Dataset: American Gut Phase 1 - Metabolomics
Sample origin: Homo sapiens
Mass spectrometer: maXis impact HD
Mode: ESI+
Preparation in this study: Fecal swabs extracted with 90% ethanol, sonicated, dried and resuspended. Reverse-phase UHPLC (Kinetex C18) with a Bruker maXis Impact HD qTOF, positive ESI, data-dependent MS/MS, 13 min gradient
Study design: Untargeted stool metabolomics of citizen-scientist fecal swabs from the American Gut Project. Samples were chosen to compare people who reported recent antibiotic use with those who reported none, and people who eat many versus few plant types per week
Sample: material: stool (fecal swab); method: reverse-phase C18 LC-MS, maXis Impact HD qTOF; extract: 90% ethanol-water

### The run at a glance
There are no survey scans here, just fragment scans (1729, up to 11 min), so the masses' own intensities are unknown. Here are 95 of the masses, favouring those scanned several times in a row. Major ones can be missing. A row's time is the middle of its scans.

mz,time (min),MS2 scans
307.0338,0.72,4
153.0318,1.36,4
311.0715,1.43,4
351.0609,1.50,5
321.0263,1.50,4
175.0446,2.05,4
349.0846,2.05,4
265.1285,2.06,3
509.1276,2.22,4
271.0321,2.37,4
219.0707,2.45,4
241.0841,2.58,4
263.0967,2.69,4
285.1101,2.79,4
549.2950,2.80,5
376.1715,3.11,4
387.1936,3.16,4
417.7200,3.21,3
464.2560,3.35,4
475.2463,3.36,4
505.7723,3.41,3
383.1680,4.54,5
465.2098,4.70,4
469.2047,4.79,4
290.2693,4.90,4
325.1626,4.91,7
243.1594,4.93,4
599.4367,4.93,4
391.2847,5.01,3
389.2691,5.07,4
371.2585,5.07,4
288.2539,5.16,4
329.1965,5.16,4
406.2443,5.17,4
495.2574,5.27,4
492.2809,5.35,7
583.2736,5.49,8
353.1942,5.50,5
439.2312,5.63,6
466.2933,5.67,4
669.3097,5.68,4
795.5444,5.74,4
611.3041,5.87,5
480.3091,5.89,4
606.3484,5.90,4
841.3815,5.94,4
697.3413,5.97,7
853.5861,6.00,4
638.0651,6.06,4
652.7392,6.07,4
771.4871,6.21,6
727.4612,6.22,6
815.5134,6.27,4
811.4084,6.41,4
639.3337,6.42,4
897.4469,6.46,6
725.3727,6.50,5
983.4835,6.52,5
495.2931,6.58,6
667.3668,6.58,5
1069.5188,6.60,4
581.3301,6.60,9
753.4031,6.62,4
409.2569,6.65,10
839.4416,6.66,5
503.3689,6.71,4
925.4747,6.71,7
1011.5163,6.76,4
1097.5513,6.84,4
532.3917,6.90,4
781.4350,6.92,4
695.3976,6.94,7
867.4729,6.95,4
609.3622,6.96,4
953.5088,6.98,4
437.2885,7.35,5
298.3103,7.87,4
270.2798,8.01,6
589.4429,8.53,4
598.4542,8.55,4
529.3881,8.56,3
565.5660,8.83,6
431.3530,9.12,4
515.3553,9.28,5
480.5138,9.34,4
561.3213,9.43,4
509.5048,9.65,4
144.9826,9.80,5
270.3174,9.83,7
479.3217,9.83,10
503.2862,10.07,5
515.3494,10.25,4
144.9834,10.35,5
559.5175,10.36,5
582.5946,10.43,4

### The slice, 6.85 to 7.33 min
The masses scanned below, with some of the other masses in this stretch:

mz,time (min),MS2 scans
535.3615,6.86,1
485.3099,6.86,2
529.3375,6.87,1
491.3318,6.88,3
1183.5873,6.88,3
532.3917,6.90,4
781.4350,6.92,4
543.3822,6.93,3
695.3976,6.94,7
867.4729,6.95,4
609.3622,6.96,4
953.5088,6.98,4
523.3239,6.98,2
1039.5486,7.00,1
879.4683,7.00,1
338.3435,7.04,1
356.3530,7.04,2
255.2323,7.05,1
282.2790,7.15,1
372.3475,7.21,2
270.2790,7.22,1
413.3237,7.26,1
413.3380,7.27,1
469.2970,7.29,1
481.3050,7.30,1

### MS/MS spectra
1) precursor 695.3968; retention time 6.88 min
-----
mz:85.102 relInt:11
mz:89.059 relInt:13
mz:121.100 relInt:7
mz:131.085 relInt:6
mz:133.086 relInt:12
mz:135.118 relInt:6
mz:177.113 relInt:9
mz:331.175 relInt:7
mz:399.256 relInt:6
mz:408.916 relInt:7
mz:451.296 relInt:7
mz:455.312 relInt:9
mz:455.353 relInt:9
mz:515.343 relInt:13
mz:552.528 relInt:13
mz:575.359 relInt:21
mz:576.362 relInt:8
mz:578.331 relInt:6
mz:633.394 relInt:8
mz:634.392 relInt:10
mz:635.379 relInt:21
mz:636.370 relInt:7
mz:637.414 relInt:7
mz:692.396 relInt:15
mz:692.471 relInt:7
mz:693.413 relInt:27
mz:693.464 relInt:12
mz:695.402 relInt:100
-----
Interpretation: Low-mass fragments fit 131.085 C10H11+, 89.059 C4H9O2+.

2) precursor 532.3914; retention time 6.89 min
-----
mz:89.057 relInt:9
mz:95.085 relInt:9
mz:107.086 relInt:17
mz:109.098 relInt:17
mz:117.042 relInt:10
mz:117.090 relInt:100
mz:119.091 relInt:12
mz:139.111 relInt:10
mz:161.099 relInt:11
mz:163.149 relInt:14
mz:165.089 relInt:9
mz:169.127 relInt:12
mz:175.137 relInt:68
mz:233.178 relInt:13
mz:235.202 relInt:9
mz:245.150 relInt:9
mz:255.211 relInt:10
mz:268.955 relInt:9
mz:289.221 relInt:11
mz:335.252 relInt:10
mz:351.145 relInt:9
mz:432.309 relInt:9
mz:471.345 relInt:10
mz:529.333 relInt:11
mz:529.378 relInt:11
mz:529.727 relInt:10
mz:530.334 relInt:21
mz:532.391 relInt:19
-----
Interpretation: Low-mass fragments fit 107.086 C8H11+, 95.085 C7H11+.

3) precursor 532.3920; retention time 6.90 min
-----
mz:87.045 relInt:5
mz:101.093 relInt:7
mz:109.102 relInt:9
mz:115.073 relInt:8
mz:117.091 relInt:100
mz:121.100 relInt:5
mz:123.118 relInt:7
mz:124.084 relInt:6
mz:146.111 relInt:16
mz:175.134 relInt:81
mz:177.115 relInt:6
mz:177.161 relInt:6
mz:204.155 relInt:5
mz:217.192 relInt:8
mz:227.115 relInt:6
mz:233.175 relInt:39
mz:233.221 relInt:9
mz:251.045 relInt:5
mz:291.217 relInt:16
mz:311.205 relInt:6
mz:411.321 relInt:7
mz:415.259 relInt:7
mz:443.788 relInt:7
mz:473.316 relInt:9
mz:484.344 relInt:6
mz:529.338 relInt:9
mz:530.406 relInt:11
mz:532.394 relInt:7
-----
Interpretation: Low-mass fragments fit 109.102 C8H13+, 87.045 C4H7O2+.

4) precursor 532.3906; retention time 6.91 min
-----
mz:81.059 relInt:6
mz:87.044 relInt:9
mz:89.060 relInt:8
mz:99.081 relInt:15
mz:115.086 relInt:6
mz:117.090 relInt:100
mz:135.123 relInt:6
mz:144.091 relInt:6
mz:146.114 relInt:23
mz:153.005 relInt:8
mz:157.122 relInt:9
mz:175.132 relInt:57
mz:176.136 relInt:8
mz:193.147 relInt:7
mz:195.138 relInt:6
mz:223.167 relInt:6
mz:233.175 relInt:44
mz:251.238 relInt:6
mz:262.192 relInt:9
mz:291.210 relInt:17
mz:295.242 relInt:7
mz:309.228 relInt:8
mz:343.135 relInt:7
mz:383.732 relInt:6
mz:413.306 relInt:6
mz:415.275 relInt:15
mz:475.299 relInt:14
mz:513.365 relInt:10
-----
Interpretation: Low-mass fragments fit 115.086 C5H11N2O+, 99.081 C6H11O+, 89.060 C4H9O2+, 87.044 C4H7O2+.

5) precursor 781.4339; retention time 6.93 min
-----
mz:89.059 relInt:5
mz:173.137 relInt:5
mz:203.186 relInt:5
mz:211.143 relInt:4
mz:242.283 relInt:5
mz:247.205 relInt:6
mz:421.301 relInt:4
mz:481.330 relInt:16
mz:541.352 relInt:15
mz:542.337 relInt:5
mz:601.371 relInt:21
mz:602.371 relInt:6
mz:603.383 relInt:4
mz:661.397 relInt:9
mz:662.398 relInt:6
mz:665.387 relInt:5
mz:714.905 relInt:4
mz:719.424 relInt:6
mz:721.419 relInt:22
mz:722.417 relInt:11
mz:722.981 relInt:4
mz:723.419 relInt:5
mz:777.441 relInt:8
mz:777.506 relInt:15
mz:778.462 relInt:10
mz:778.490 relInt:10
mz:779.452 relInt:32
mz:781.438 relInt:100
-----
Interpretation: Assigned product ions: 601.371 C33H54NaO8+, 541.352 C31H50NaO6+, 481.330 C29H46NaO4+. Ion formula probably C39H66NaO14+.

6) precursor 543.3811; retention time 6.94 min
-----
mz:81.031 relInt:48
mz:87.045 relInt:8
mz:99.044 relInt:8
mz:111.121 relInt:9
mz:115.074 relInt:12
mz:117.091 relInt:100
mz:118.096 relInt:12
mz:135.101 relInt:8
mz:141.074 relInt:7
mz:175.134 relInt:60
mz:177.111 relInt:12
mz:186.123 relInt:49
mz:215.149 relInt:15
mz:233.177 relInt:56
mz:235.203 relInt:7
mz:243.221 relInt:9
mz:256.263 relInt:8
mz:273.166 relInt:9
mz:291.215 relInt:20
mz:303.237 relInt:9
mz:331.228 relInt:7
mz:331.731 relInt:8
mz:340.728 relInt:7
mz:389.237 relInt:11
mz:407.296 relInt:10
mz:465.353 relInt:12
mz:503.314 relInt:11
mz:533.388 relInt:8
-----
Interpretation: Low-mass fragments fit 135.101 C6H15O3+, 87.045 C4H7O2+.

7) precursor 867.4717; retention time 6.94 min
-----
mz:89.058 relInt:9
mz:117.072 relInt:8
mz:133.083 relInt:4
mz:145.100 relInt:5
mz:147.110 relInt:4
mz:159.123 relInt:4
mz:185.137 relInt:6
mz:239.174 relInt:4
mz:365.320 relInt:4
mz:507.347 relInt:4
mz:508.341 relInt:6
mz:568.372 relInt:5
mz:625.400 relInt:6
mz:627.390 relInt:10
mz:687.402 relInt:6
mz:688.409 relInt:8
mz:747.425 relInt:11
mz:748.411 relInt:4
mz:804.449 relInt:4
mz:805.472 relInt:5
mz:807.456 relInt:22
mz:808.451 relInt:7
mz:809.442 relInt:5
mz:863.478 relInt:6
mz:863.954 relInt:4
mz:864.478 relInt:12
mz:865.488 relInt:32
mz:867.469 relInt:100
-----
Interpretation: Low-mass fragments fit 159.123 C6H15N4O+, 145.100 C11H13+.

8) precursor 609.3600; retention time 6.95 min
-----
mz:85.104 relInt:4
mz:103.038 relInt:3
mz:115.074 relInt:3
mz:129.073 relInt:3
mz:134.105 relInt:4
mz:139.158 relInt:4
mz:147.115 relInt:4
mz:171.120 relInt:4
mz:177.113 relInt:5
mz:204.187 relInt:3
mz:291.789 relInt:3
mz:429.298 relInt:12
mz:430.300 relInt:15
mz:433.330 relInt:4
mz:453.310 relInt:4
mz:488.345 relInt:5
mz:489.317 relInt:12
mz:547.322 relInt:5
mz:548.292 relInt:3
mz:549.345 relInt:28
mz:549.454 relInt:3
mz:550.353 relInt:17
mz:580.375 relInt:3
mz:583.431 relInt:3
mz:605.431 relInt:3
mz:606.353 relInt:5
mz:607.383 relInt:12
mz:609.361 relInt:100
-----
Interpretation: Precursor loses C6H8O6 to 433.330, C6H12O6 to 429.298. Low-mass fragments fit 103.038 C4H7O3+.

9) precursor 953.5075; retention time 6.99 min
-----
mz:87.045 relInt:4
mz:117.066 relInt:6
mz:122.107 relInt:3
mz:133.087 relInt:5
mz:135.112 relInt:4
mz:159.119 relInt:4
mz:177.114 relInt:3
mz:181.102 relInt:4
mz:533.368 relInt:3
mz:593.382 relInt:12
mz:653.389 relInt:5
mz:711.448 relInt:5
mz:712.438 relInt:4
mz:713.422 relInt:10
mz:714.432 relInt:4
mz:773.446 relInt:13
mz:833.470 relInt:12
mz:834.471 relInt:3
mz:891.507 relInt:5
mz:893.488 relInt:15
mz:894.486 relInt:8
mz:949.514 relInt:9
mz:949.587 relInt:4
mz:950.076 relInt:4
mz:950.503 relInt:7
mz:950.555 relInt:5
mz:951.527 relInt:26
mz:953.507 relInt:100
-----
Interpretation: Fragment formulas: 891.507 C46H76NaO15+, 833.470 C45H69O14+, 713.422 C39H62NaO10+, 593.382 C35H54NaO6+, 181.102 C14H13+, 87.045 C4H7O2+. Ion formula probably C47H78NaO18+.

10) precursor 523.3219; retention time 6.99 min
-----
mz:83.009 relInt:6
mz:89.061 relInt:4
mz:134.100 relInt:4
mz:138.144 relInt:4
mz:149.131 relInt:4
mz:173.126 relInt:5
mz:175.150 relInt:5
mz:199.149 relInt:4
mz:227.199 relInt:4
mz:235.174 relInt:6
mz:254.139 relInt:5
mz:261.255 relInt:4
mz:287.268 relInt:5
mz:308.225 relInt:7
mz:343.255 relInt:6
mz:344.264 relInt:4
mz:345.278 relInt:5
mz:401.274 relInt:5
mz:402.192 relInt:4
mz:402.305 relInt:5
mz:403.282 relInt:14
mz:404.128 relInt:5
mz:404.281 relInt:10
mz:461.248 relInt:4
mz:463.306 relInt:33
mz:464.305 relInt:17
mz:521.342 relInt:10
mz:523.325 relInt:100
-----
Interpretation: Ion formula probably C27H48NaO8+. This scan alone may not settle the call.

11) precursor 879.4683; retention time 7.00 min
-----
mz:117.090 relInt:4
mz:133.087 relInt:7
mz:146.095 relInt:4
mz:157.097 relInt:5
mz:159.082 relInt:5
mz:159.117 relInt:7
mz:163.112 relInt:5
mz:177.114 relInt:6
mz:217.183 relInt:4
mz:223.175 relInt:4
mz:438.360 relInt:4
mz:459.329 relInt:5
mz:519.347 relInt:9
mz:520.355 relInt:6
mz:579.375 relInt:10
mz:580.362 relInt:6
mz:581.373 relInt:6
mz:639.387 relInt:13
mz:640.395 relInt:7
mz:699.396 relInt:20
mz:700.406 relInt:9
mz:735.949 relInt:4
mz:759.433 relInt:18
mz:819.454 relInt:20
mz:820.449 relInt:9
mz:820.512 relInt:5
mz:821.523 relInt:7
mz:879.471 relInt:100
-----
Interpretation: Low-mass fragments fit 163.112 C11H15O+, 159.117 C12H15+.

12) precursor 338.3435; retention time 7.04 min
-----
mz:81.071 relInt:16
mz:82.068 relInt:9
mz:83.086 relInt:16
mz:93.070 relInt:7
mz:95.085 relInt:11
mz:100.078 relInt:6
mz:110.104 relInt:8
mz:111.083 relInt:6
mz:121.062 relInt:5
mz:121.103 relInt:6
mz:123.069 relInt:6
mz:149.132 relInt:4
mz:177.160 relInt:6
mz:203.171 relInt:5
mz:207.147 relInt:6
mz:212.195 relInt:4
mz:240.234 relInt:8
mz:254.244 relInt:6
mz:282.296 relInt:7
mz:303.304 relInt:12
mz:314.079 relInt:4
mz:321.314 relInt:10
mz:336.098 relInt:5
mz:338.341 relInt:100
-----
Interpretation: The ion is C22H44NO+. This scan alone may not settle the call.

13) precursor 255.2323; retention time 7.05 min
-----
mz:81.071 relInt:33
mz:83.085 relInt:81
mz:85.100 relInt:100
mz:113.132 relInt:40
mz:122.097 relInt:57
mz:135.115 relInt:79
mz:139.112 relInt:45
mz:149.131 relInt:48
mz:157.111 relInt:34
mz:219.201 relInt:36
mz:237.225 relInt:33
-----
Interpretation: Assigned ions: 139.112 C9H15O+, 113.132 C8H17+, 85.100 C6H13+, 83.085 C6H11+. Likely formula C16H30O2 ([M+H]+, ion C16H31O2+).

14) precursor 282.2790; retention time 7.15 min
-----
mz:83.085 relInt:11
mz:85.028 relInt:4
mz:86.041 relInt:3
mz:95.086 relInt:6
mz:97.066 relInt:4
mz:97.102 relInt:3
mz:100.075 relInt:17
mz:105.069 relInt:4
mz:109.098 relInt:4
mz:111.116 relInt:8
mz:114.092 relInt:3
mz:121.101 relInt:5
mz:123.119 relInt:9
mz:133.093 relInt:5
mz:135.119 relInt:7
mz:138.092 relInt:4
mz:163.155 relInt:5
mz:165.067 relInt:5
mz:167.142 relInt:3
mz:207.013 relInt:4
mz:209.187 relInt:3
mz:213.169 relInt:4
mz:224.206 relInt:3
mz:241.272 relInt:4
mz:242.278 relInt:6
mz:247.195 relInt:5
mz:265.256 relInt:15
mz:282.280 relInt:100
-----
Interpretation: Peaks explained: 121.101 C9H13+, 114.092 C6H12NO+, 105.069 C8H9+, 100.075 C5H10NO+, 95.086 C7H11+, 83.085 C6H11+. The ion is C18H36NO+.

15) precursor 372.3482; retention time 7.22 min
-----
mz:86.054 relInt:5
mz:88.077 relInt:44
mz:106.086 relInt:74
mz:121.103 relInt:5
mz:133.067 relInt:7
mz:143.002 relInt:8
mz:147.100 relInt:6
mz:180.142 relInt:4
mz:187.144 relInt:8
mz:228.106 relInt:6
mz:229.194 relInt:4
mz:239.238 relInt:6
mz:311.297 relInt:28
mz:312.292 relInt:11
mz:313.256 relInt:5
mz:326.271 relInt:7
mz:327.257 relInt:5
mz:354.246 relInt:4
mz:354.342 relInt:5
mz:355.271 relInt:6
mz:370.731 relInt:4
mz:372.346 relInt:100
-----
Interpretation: The ion is C22H46NO3+. This scan alone may not settle the call.

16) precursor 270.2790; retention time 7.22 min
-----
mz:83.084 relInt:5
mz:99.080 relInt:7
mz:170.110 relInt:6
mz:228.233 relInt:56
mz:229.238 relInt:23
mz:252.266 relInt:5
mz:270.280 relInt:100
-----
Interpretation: The ion is C17H36NO+. This scan alone may not settle the call.

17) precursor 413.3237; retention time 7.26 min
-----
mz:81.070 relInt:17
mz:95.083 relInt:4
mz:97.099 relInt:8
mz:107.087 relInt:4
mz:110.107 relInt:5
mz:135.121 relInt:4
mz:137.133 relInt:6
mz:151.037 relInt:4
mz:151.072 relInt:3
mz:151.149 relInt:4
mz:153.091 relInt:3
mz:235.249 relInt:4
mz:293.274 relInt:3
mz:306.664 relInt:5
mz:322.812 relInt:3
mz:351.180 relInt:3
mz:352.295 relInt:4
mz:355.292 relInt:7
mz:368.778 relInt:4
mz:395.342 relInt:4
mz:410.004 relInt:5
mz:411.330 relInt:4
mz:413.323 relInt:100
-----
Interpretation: Ion formula probably C24H45O5+. This scan alone may not settle the call.

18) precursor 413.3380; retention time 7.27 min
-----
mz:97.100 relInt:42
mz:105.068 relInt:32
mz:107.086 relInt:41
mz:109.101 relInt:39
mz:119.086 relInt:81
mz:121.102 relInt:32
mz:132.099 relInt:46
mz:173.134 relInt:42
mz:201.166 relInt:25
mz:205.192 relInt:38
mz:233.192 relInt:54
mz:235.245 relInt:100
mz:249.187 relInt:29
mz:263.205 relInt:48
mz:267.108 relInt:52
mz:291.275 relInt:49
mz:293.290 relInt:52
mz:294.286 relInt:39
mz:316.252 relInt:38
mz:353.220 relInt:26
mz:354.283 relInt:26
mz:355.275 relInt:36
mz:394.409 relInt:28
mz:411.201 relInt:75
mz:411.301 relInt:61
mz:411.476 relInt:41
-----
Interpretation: Low-mass fragments fit 119.086 C9H11+, 109.101 C8H13+, 107.086 C8H11+, 97.100 C7H13+.

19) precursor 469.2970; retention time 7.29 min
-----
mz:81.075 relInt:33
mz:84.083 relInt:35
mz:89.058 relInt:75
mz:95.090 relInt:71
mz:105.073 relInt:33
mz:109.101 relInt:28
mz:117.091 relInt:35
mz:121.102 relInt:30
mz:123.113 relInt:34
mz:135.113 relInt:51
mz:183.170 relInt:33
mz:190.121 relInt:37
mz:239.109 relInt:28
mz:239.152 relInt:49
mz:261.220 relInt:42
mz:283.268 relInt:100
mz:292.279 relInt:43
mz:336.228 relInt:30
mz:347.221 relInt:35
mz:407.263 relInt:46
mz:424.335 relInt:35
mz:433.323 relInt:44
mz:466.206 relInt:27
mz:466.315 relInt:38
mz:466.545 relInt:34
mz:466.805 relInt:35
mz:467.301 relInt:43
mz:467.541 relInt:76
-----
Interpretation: Low-mass fragments fit 117.091 C6H13O2+, 109.101 C8H13+.

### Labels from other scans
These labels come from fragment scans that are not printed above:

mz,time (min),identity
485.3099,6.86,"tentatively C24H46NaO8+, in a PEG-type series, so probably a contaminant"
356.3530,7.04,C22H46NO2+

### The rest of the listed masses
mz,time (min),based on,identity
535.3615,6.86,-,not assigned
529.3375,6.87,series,"probably an ethoxylated polymer, in a series with steps of C2H4O"
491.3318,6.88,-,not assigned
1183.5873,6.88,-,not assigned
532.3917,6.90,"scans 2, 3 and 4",not assigned
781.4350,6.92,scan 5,tentatively C39H66NaO14+
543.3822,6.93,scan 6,not assigned
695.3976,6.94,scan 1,not assigned
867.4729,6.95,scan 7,not assigned
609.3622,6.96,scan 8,not assigned
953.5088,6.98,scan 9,tentatively C47H78NaO18+
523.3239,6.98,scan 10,tentatively C27H48NaO8+
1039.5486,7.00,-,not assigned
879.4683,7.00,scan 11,not assigned
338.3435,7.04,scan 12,probably C22H44NO+
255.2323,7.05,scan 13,probably C16H30O2 [M+H]+
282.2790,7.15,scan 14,probably C18H36NO+
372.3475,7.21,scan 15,probably C22H46NO3+
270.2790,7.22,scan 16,probably C17H36NO+
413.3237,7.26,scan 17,tentatively C24H45O5+
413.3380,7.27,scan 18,not assigned
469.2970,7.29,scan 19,not assigned
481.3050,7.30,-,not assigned